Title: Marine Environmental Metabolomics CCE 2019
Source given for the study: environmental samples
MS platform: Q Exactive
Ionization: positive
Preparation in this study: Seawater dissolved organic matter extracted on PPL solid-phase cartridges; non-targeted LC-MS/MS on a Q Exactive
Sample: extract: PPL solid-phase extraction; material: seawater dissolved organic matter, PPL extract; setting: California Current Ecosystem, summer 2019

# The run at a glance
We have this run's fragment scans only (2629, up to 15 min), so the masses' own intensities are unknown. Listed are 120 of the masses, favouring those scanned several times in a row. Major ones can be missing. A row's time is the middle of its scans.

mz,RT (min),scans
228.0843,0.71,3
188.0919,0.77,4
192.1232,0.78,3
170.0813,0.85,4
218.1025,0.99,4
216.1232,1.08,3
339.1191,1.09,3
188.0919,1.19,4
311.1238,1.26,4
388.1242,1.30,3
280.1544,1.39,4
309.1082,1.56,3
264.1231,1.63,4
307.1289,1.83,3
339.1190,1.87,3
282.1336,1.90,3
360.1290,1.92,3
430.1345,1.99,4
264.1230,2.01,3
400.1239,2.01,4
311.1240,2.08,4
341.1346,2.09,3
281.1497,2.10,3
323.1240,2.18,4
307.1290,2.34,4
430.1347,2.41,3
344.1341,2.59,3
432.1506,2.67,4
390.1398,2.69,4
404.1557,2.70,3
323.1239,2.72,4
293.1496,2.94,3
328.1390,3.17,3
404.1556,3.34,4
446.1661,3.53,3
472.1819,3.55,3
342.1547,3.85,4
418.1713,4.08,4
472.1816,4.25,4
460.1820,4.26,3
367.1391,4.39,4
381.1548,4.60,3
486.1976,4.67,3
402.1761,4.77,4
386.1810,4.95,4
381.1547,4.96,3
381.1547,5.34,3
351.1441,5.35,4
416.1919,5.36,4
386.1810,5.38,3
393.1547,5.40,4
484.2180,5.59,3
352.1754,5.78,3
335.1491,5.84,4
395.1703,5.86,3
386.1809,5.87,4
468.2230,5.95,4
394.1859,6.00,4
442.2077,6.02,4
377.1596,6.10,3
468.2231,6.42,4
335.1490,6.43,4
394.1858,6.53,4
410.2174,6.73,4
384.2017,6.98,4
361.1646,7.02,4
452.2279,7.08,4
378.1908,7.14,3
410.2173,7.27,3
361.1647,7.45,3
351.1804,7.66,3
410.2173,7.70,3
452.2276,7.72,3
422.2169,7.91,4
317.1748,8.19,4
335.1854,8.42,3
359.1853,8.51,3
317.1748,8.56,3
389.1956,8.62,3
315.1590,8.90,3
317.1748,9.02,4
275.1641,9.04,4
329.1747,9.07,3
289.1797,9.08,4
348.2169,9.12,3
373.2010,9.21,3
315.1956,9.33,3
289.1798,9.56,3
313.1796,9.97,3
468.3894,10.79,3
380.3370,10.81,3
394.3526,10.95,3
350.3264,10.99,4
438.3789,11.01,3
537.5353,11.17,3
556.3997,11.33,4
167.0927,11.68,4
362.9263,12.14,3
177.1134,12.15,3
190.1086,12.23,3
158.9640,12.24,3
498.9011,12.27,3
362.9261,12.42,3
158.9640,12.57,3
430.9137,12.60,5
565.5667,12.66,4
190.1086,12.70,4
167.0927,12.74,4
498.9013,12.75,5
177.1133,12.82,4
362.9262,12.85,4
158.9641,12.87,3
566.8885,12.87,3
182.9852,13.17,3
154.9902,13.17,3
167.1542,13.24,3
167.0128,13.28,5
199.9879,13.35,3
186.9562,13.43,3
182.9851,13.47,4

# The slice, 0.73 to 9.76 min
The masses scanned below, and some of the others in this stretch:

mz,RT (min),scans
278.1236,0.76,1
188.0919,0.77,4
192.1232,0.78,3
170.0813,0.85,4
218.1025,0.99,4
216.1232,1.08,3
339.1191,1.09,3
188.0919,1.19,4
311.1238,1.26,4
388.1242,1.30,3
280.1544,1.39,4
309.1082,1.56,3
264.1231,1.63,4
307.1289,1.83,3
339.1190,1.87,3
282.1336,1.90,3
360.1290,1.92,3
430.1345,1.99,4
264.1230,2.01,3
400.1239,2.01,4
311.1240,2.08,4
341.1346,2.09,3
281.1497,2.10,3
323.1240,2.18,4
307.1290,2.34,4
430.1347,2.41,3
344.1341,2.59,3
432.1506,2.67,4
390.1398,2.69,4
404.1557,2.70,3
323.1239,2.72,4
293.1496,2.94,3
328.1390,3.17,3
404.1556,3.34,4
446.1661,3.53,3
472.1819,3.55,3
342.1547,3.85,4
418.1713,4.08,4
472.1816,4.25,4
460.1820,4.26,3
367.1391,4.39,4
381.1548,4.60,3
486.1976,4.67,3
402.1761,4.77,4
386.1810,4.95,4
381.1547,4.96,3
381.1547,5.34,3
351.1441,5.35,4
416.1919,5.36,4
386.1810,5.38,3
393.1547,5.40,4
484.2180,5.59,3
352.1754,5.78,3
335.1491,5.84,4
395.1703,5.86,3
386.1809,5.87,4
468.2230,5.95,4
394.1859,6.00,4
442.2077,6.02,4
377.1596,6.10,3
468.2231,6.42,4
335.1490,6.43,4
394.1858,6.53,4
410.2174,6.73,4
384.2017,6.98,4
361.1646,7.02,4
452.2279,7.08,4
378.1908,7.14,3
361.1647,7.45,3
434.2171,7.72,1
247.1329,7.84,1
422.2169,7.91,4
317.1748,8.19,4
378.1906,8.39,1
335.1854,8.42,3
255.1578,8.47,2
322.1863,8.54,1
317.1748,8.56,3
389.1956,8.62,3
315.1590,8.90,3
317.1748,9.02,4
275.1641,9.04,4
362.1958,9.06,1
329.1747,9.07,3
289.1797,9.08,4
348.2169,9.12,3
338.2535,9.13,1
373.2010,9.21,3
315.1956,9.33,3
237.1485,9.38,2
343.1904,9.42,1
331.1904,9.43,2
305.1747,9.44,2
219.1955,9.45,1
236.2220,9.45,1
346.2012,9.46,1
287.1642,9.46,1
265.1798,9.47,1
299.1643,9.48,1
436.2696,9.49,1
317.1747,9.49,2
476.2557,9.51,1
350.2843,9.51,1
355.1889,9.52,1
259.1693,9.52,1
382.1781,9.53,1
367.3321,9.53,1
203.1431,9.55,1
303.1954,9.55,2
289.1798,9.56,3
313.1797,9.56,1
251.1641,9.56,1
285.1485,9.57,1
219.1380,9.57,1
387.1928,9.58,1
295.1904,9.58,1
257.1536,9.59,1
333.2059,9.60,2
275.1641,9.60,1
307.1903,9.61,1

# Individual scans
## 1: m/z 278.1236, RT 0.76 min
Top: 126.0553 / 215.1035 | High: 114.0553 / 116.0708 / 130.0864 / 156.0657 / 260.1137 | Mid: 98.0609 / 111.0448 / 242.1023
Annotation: Tentative composition C11H20NO7+.
Annotated peaks: 98.0609 C5H8NO+; 111.0448 C6H7O2+; 114.0553 C5H8NO2+; 116.0708 C5H10NO2+; 126.0553 C6H8NO2+; 130.0864 C6H12NO2+; 156.0657 C7H10NO3+; 242.1023 C11H16NO5+; 260.1137 C11H18NO6+

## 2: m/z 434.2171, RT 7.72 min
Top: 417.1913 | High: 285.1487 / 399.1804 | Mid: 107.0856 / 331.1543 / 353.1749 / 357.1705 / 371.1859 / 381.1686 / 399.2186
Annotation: Likely formula C23H28O7 ([M+NH4]+, ion C23H32NO7+).
Annotated peaks: 107.0856 C8H11+; 285.1487 C18H21O3+; 331.1543 C19H23O5+; 353.1749 C22H25O4+; 357.1705 C21H25O5+; 371.1859 C22H27O5+; 399.1804 C23H27O6+; 417.1913 C23H29O7+

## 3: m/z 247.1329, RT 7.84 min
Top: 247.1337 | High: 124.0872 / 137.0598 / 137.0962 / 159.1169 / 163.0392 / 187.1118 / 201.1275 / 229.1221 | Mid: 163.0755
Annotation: The ion is C15H19O3+.
Annotated peaks: 137.0598 C8H9O2+; 137.0962 C9H13O+; 159.1169 C12H15+; 163.0392 C9H7O3+; 163.0755 C10H11O2+; 187.1118 C13H15O+; 201.1275 C14H17O+; 229.1221 C15H17O2+; 247.1337 C15H19O3+ (precursor)

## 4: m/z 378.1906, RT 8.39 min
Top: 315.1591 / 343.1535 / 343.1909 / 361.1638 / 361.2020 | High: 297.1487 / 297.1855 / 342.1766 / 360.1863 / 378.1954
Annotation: Likely formula C20H24O6 ([M+NH4]+, ion C20H28NO6+).

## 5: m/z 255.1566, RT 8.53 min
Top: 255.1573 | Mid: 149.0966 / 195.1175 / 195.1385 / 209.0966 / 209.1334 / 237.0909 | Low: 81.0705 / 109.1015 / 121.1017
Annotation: Likely formula C12H24O4 ([M+Na]+, ion C12H24NaO4+). Another ion of the same compound would help confirm this.
Annotated peaks: 81.0705 C6H9+; 109.1015 C8H13+; 121.1017 C9H13+; 149.0966 C10H13O+; 195.1385 C12H19O2+; 255.1573 C12H24NaO4+ (precursor)

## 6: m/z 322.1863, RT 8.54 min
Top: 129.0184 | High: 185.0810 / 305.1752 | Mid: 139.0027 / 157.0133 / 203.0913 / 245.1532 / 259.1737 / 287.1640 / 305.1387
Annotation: Tentative composition C14H28NO7+. Another ion of the same compound would help confirm this.

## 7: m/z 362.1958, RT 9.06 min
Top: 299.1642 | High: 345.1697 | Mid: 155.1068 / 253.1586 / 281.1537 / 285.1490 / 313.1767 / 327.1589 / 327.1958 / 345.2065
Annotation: Likely formula C20H24O5 ([M+NH4]+, ion C20H28NO5+).
Annotated peaks: 155.1068 C9H15O2+; 253.1586 C18H21O+; 281.1537 C19H21O2+; 285.1490 C18H21O3+; 299.1642 C19H23O3+; 345.1697 C20H25O5+

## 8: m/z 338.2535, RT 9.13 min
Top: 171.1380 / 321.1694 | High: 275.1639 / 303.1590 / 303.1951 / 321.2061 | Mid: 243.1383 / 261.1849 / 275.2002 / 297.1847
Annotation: Tentative composition C16H36NO6+.

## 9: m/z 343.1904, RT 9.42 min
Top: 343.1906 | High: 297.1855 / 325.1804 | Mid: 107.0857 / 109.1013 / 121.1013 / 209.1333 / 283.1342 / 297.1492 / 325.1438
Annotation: The ion is C21H27O4+.
Annotated peaks: 107.0857 C8H11+; 109.1013 C8H13+; 121.1013 C9H13+; 209.1333 C16H17+; 283.1342 C18H19O3+; 297.1492 C19H21O3+; 297.1855 C20H25O2+; 325.1804 C21H25O3+; 343.1906 C21H27O4+ (precursor)

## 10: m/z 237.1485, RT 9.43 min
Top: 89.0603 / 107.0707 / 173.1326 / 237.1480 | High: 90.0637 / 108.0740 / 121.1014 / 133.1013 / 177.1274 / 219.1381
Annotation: The ion is C14H21O3+.
Annotated peaks: 107.0707 C4H11O3+; 121.1014 C9H13+; 133.1013 C10H13+; 173.1326 C13H17+; 177.1274 C12H17O+; 219.1381 C14H19O2+; 237.1480 C14H21O3+ (precursor)

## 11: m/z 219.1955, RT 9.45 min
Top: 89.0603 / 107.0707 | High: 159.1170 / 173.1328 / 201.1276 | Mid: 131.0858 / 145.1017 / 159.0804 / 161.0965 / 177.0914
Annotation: Likely formula C12H26O3 ([M+H]+, ion C12H27O3+).
Annotated peaks: 107.0707 C4H11O3+

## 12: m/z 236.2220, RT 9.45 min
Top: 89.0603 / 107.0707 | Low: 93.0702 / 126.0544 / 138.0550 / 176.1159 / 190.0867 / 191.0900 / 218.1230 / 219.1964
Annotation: Elutes with scan 11, and the two masses fit one molecule, C12H26O3, as [M+H]+ there and [M+NH4]+ here. So this ion is probably C12H30NO3+.
Candidates for C12H26O3 [M+NH4]+, with the chance of each: 0.42 2-(2-octoxyethoxy)ethanol, CCCCCCCCOCCOCCO; 0.04 1-methoxy-3-octoxypropan-2-ol, CCCCCCCCOCC(O)COC; 0.54 other
Annotated peaks: 107.0707 C4H11O3+; 219.1964 C12H27O3+

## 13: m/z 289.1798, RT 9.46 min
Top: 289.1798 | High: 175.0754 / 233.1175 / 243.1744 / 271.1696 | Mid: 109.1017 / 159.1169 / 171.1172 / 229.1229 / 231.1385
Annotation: The ion is C18H25O3+.
Candidates for C18H24O3 [M+H]+, with the chance of each: 0.19 CC(=O)C=CC=C(C)C=CC1=C(C)C(=O)C(O)CC1(C)C; 0.81 other
Annotated peaks: 109.1017 C8H13+; 159.1169 C12H15+; 171.1172 C13H15+; 175.0754 C11H11O2+; 229.1229 C15H17O2+; 231.1385 C15H19O2+; 233.1175 C14H17O3+; 243.1744 C17H23O+; 271.1696 C18H23O2+; 289.1798 C18H25O3+ (precursor)

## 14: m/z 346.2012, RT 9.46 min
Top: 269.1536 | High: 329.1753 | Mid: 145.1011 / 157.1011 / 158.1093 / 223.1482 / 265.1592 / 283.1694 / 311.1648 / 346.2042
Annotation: Likely formula C20H24O4 ([M+NH4]+, ion C20H28NO4+).
Annotated peaks: 157.1011 C12H13+; 223.1482 C17H19+; 265.1592 C19H21O+; 269.1536 C18H21O2+; 283.1694 C19H23O2+; 311.1648 C20H23O3+; 329.1753 C20H25O4+; 346.2042 C20H28NO4+ (precursor)

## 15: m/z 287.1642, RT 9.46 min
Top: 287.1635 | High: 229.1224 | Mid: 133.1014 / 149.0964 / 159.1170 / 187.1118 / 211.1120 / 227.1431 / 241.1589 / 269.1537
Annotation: The ion is C18H23O3+.
Annotated peaks: 133.1014 C10H13+; 149.0964 C10H13O+; 159.1170 C12H15+; 187.1118 C13H15O+; 211.1120 C15H15O+; 227.1431 C16H19O+; 229.1224 C15H17O2+; 241.1589 C17H21O+; 269.1537 C18H21O2+; 287.1635 C18H23O3+ (precursor)

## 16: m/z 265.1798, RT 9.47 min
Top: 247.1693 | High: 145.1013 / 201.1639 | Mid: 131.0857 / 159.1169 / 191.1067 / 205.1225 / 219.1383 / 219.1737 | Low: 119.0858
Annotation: Level 3: related to the [M+H]+ ion of parthenolide, C=C1C(=O)OC2C1CCC(C)=CCCC1(C)OC21, with +CH4 (+16.0313 Da). 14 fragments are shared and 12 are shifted. Likely C16H24O3, observed as [M+H]+. Treat the relationship as a lead only.
Annotated peaks: 119.0858 C9H11+; 131.0857 C10H11+; 159.1169 C12H15+; 191.1067 C12H15O2+; 201.1639 C15H21+; 205.1225 C13H17O2+; 219.1383 C14H19O2+; 247.1693 C16H23O2+

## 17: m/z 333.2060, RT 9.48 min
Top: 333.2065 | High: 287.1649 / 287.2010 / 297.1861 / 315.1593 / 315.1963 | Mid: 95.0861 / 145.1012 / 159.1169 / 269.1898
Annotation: The ion is C20H29O4+.
Annotated peaks: 95.0861 C7H11+; 159.1169 C12H15+; 287.1649 C18H23O3+; 287.2010 C19H27O2+; 297.1861 C20H25O2+; 315.1963 C20H27O3+; 333.2065 C20H29O4+ (precursor)

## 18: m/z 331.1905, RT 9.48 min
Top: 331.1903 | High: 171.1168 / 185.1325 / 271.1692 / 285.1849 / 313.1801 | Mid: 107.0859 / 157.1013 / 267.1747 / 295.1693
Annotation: The ion is C20H27O4+.
Annotated peaks: 107.0859 C8H11+; 157.1013 C12H13+; 171.1168 C13H15+; 185.1325 C14H17+; 267.1747 C19H23O+; 271.1692 C18H23O2+; 285.1849 C19H25O2+; 295.1693 C20H23O2+; 313.1801 C20H25O3+; 331.1903 C20H27O4+ (precursor)

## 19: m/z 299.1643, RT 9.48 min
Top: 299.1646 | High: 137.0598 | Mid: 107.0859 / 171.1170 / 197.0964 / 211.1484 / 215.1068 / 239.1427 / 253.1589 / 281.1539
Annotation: The ion is C19H23O3+.
Annotated peaks: 107.0859 C8H11+; 137.0598 C8H9O2+; 171.1170 C13H15+; 197.0964 C14H13O+; 211.1484 C16H19+; 215.1068 C14H15O2+; 253.1589 C18H21O+; 281.1539 C19H21O2+; 299.1646 C19H23O3+ (precursor)

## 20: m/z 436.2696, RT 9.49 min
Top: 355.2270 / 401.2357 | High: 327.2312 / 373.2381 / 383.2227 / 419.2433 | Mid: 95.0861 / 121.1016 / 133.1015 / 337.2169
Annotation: Likely formula C24H34O6 ([M+NH4]+, ion C24H38NO6+).
Candidates for C24H34O6 [M+NH4]+, with the chance of each: 0.16 CC(C)C1=CC23CCC4C(C)(C(=O)O)CCCC4(C)C2CC1C(C(=O)O)C3C(=O)O; 0.04 CC(C)C1=CC23CCC4C(C)(C(=O)O)CCCC4(C)C2CC1C(OC=O)C3C(=O)O; 0.80 other
Annotated peaks: 95.0861 C7H11+; 121.1016 C9H13+; 133.1015 C10H13+; 337.2169 C23H29O2+; 355.2270 C23H31O3+; 373.2381 C23H33O4+; 383.2227 C24H31O4+; 419.2433 C24H35O6+

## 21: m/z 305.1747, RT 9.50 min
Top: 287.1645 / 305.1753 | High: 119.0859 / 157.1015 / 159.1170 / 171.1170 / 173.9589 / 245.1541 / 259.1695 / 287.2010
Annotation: The ion is C18H25O4+.
Candidates for C18H24O4 [M+H]+, with the chance of each: 0.20 C=C1CCC(C2CC(=O)OC2=O)C(=O)CCC2C1CC2(C)C; 0.08 Tanzawaic acid F, CC1C=CC2CC(C(=O)O)CC(C)C2C1C=CC=CC(=O)O; 0.72 other
Annotated peaks: 119.0859 C9H11+; 157.1015 C12H13+; 159.1170 C12H15+; 171.1170 C13H15+; 245.1541 C16H21O2+; 259.1695 C17H23O2+; 287.1645 C18H23O3+; 305.1753 C18H25O4+ (precursor)

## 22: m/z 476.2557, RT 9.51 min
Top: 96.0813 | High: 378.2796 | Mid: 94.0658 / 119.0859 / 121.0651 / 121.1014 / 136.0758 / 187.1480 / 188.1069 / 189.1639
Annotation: Precursor loses H3PO4 to 378.2796. Fragments with one fitting formula: 136.0758 C8H10NO+, 121.1014 C9H13+, 121.0651 C8H9O+, 119.0859 C9H11+, 96.0813 C6H10N+, 94.0658 C6H8N+. Commonly read as 136.0758 (tyrosine immonium), though other structures fit.

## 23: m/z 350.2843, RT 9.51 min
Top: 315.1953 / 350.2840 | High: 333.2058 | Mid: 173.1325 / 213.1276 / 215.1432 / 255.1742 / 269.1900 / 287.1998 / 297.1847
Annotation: Fragments with one fitting formula: 173.1325 C13H17+.

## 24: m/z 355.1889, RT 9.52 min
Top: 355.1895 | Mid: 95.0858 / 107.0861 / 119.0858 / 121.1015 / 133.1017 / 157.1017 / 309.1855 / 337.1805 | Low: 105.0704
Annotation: Tentative composition C20H28NaO4+. This scan alone may not settle the call.
Annotated peaks: 95.0858 C7H11+; 105.0704 C8H9+; 107.0861 C8H11+; 119.0858 C9H11+; 121.1015 C9H13+; 133.1017 C10H13+; 157.1017 C12H13+; 355.1895 C20H28NaO4+ (precursor)

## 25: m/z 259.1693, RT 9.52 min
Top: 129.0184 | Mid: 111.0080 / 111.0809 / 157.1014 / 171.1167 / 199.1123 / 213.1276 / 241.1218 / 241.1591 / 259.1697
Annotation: Tentative composition C17H23O2+. Some main peaks are unassigned, so the spectrum may be mixed.

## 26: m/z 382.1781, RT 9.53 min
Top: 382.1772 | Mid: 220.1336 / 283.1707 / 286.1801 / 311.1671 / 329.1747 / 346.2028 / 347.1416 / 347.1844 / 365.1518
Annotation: Tentative composition C21H24N3O4+.
Annotated peaks: 220.1336 C13H18NO2+; 283.1707 C19H23O2+; 286.1801 C18H24NO2+; 329.1747 C18H23N3O3+•; 365.1518 C21H21N2O4+; 382.1772 C21H24N3O4+ (precursor)

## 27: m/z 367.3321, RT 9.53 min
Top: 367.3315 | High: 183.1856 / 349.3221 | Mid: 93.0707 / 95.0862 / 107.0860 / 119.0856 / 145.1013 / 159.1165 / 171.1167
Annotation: Likely 1,13-diazacyclotetracosane-2,14-dione, O=C1CCCCCCCCCCNC(=O)CCCCCCCCCCN1 (C22H42N2O2, [M+H]+). This scan alone may not settle the call.
Candidates for C22H42N2O2 [M+H]+, with the chance of each: 0.72 1,13-diazacyclotetracosane-2,14-dione, O=C1CCCCCCCCCCNC(=O)CCCCCCCCCCN1; 0.28 other
Annotated peaks: 93.0707 C7H9+; 95.0862 C7H11+; 107.0860 C8H11+; 119.0856 C9H11+; 159.1165 C12H15+; 171.1167 C13H15+; 183.1856 C11H23N2+; 349.3221 C22H41N2O+; 367.3315 C22H43N2O2+ (precursor)

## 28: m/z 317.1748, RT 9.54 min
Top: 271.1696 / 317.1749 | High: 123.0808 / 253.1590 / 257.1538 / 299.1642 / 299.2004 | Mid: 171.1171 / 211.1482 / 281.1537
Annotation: The ion is C19H25O4+.
Candidates for C19H24O4 [M+H]+, with the chance of each: 0.06 CC1=C2C=C3CCC4C(C)(C)OC(=O)CC4(C)C3CC2OC1=O; 0.04 gibberellin A9, C=C1CC23CC1CCC2C12CCCC(C)(C(=O)O1)C2C3C(=O)O; 0.90 other
Annotated peaks: 123.0808 C8H11O+; 171.1171 C13H15+; 211.1482 C16H19+; 253.1590 C18H21O+; 257.1538 C17H21O2+; 271.1696 C18H23O2+; 281.1537 C19H21O2+; 299.1642 C19H23O3+; 317.1749 C19H25O4+ (precursor)

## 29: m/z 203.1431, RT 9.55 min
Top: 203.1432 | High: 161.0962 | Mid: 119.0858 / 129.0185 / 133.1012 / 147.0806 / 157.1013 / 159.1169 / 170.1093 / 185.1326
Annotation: The ion is C14H19O+.
Annotated peaks: 119.0858 C9H11+; 133.1012 C10H13+; 147.0806 C10H11O+; 157.1013 C12H13+; 159.1169 C12H15+; 161.0962 C11H13O+; 170.1093 C13H14+•; 185.1326 C14H17+; 203.1432 C14H19O+ (precursor)

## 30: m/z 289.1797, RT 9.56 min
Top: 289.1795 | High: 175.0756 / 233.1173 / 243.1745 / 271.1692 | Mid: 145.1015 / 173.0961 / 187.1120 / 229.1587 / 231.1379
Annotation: The ion is C18H25O3+.
Annotated peaks: 175.0756 C11H11O2+; 187.1120 C13H15O+; 229.1587 C16H21O+; 231.1379 C15H19O2+; 233.1173 C14H17O3+; 243.1745 C17H23O+; 271.1692 C18H23O2+; 289.1795 C18H25O3+ (precursor)

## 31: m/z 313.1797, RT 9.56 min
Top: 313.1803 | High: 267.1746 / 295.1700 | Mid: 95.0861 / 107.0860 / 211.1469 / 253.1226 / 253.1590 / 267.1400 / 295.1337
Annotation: The ion is C20H25O3+.
Annotated peaks: 95.0861 C7H11+; 107.0860 C8H11+; 253.1226 C17H17O2+; 253.1590 C18H21O+; 267.1746 C19H23O+; 295.1700 C20H23O2+; 313.1803 C20H25O3+ (precursor)

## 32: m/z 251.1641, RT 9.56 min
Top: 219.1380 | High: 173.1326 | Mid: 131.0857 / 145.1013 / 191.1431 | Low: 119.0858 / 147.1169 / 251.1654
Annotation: Likely formula C15H22O3 ([M+H]+, ion C15H23O3+).
Candidates for C15H22O3 [M+H]+, with the chance of each: 0.06 C=C1C2CCC(C)(C)C1CCC(=O)C2C(=O)OC; 0.04 3-(2-adamantyl)-2-(methoxymethyl)prop-2-enoic acid, COCC(=CC1C2CC3CC(C2)CC1C3)C(=O)O; 0.90 other
Annotated peaks: 131.0857 C10H11+; 173.1326 C13H17+; 191.1431 C13H19O+; 219.1380 C14H19O2+; 251.1654 C15H23O3+ (precursor)

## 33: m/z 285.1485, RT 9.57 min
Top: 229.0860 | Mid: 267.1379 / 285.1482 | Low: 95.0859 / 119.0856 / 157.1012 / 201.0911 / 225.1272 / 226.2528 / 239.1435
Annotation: The ion is C18H21O3+.
Annotated peaks: 225.1272 C16H17O+; 229.0860 C14H13O3+; 267.1379 C18H19O2+; 285.1482 C18H21O3+ (precursor)

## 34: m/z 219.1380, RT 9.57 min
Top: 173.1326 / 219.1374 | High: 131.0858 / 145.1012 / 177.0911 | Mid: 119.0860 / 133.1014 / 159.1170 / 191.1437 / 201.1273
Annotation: The ion is C14H19O2+.
Annotated peaks: 119.0860 C9H11+; 131.0858 C10H11+; 133.1014 C10H13+; 159.1170 C12H15+; 173.1326 C13H17+; 177.0911 C11H13O2+; 191.1437 C13H19O+; 201.1273 C14H17O+; 219.1374 C14H19O2+ (precursor)

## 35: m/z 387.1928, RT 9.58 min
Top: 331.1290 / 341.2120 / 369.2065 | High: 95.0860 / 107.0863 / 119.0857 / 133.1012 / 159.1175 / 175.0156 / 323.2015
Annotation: Tentative composition C21H32KO4+. This scan alone may not settle the call.
Annotated peaks: 95.0860 C7H11+; 107.0863 C8H11+; 119.0857 C9H11+; 133.1012 C10H13+; 159.1175 C12H15+; 175.0156 C8H8KO2+

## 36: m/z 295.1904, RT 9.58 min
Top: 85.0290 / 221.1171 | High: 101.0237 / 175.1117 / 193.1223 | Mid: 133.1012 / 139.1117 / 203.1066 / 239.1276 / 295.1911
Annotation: Likely formula C17H26O4 ([M+H]+, ion C17H27O4+).
Annotated peaks: 85.0290 C4H5O2+; 101.0237 C4H5O3+; 133.1012 C10H13+; 139.1117 C9H15O+; 175.1117 C12H15O+; 193.1223 C12H17O2+; 221.1171 C13H17O3+; 239.1276 C13H19O4+; 295.1911 C17H27O4+ (precursor)

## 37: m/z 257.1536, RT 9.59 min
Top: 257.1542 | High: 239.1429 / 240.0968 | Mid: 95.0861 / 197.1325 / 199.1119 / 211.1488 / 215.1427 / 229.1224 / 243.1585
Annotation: The ion is C17H21O2+.
Annotated peaks: 95.0861 C7H11+; 197.1325 C15H17+; 199.1119 C14H15O+; 211.1488 C16H19+; 229.1224 C15H17O2+; 239.1429 C17H19O+; 257.1542 C17H21O2+ (precursor)

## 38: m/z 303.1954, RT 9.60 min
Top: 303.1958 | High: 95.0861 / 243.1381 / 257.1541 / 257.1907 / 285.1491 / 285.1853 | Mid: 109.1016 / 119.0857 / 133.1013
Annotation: The ion is C19H27O3+.
Annotated peaks: 95.0861 C7H11+; 109.1016 C8H13+; 119.0857 C9H11+; 133.1013 C10H13+; 243.1381 C16H19O2+; 257.1541 C17H21O2+; 257.1907 C18H25O+; 285.1853 C19H25O2+; 303.1958 C19H27O3+ (precursor)

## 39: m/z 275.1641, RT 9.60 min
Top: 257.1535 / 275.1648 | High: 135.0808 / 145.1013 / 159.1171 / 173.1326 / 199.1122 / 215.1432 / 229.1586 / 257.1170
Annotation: The ion is C17H23O3+.
Annotated peaks: 135.0808 C9H11O+; 159.1171 C12H15+; 173.1326 C13H17+; 199.1122 C14H15O+; 215.1432 C15H19O+; 229.1586 C16H21O+; 257.1535 C17H21O2+; 275.1648 C17H23O3+ (precursor)

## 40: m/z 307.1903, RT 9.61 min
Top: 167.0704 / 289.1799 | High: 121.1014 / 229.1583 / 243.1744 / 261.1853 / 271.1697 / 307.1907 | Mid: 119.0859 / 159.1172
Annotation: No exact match. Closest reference: parthenolide, C=C1C(=O)OC2C1CCC(C)=CCCC1(C)OC21 ([M+H]+ 249.1485), shifted by +58.0419 (+C3H6O). 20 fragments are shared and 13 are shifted. Ion C18H27O4+, neutral C18H26O4. The link is tentative.
Annotated peaks: 119.0859 C9H11+; 121.1014 C9H13+; 159.1172 C12H15+; 243.1744 C17H23O+; 261.1853 C17H25O2+; 271.1697 C18H23O2+; 289.1799 C18H25O3+; 307.1907 C18H27O4+ (precursor)

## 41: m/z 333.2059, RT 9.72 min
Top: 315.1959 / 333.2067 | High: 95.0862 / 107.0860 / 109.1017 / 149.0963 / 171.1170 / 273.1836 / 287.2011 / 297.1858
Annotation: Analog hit: 12,15-dihydroxy-7-methyl-8-oxabicyclo[11.3.0]hexadeca-2,10-dien-9-one | CC1CCCC=CC2CC(O)CC2C(O)C=CC(=O)O1 | [M+H-H2O]+ | delta +70.0419 | +C4H6O. 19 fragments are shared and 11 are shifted. Ion formula C20H29O4+. The link is tentative.
Annotated peaks: 95.0862 C7H11+; 107.0860 C8H11+; 109.1017 C8H13+; 149.0963 C10H13O+; 171.1170 C13H15+; 287.2011 C19H27O2+; 297.1858 C20H25O2+; 315.1959 C20H27O3+; 333.2067 C20H29O4+ (precursor)

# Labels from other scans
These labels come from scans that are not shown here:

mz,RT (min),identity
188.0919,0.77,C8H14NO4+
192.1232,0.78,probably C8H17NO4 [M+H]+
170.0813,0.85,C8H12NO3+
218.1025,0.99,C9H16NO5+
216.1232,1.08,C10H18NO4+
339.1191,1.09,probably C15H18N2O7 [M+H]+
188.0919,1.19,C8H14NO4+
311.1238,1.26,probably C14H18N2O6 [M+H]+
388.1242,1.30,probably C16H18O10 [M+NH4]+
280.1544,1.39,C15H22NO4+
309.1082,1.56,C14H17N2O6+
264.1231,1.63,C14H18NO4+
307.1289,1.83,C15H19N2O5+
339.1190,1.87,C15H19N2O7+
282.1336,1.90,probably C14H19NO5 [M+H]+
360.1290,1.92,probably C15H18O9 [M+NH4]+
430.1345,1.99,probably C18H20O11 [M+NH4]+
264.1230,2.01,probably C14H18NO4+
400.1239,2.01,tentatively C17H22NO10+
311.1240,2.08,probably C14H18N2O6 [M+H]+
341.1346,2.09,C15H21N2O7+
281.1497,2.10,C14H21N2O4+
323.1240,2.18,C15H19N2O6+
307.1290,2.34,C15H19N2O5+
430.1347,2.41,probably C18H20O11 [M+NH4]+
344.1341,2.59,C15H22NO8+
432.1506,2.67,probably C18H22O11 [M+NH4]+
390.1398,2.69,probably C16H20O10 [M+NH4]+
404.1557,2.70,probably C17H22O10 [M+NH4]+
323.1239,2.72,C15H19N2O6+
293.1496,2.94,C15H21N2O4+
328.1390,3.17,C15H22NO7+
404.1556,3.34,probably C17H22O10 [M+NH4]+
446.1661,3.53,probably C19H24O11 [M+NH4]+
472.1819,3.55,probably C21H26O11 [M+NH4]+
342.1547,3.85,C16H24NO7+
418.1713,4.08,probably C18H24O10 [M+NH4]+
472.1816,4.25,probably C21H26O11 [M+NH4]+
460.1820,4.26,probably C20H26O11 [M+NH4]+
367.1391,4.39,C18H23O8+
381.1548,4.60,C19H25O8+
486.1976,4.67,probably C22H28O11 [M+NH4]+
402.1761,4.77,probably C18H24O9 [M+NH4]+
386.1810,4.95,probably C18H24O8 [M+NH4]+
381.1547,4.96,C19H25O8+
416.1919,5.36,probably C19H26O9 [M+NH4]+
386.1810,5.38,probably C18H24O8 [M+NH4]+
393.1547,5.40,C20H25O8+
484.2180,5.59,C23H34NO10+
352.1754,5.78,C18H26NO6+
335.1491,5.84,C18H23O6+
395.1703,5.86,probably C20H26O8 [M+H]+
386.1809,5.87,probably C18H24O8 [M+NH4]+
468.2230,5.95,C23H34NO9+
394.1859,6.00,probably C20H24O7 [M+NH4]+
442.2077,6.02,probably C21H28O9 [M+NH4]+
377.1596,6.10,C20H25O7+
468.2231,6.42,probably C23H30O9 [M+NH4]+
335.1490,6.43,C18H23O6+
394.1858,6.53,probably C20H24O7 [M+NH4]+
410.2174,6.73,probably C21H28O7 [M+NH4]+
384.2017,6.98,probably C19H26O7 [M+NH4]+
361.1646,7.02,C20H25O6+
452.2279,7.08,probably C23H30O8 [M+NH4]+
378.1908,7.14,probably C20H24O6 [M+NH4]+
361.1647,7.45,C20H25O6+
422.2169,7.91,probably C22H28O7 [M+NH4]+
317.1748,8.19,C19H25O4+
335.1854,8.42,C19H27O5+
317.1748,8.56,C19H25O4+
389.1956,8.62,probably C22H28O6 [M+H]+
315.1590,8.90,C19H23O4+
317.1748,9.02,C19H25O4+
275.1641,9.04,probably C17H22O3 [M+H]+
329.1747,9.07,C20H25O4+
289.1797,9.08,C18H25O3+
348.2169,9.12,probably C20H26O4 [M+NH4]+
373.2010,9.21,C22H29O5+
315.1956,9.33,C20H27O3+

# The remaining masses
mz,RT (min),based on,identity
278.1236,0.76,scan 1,tentatively C11H20NO7+
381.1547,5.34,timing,probably [M+H-H2O]+ of the molecule that gives 416.1919 (C19H26O9)
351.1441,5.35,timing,probably [M+H-H2O]+ of the molecule that gives 386.1810 (C18H24O8)
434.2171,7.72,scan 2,probably C23H28O7 [M+NH4]+
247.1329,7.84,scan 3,C15H19O3+
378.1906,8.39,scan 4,probably C20H24O6 [M+NH4]+
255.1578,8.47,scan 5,probably C12H24O4 [M+Na]+
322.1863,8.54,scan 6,tentatively C14H28NO7+
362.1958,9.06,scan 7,probably C20H24O5 [M+NH4]+
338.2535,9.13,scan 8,tentatively C16H36NO6+
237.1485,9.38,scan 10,C14H21O3+
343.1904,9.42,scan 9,C21H27O4+
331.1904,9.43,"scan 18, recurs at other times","C20H27O4+ (perhaps background, or a peak's tail)"
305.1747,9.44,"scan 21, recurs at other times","C18H25O4+ (perhaps background, or a peak's tail)"
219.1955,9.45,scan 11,probably C12H26O3 [M+H]+
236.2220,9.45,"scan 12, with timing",probably [M+NH4]+ of the molecule that gives 219.1955 (C12H26O3)
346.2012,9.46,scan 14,probably C20H24O4 [M+NH4]+
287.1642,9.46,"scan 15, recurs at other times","C18H23O3+ (perhaps background, or a peak's tail)"
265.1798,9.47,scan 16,probably C16H24O3 [M+H]+
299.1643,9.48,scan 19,C19H23O3+
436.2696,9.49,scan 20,probably C24H34O6 [M+NH4]+
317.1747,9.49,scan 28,C19H25O4+
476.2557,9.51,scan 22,no label
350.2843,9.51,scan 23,no label
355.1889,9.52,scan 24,tentatively C20H28NaO4+
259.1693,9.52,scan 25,tentatively C17H23O2+ (the spectrum may be mixed)
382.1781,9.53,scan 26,tentatively C21H24N3O4+
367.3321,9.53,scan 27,"likely 1,13-diazacyclotetracosane-2,14-dione, C22H42N2O2 [M+H]+, usually a lab contaminant"
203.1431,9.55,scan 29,C14H19O+
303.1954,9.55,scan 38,C19H27O3+
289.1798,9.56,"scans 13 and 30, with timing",probably [M+H-H2O]+ of the molecule that gives 307.1903 (C18H26O4)
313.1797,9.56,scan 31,C20H25O3+
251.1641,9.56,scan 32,probably C15H22O3 [M+H]+
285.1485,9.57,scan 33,C18H21O3+
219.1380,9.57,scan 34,C14H19O2+
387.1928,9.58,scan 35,tentatively C21H32KO4+
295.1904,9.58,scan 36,probably C17H26O4 [M+H]+
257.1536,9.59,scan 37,C17H21O2+
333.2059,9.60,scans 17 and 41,C20H29O4+
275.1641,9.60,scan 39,C17H23O3+
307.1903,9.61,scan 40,probably C18H26O4 [M+H]+

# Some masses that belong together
- At 5.36 min, 2 masses probably come from one molecule, C19H26O9: 416.1919 [M+NH4]+ and 381.1547 [M+H-H2O]+.
- At 5.38 min, 2 masses probably come from one molecule, C18H24O8: 386.1810 [M+NH4]+ and 351.1441 [M+H-H2O]+.
- At 9.45 min, 2 masses probably come from one molecule, C12H26O3: 219.1955 [M+H]+ and 236.2220 [M+NH4]+.
- At 9.61 min, 2 masses probably come from one molecule, C18H26O4: 307.1903 [M+H]+ and 289.1798 [M+H-H2O]+.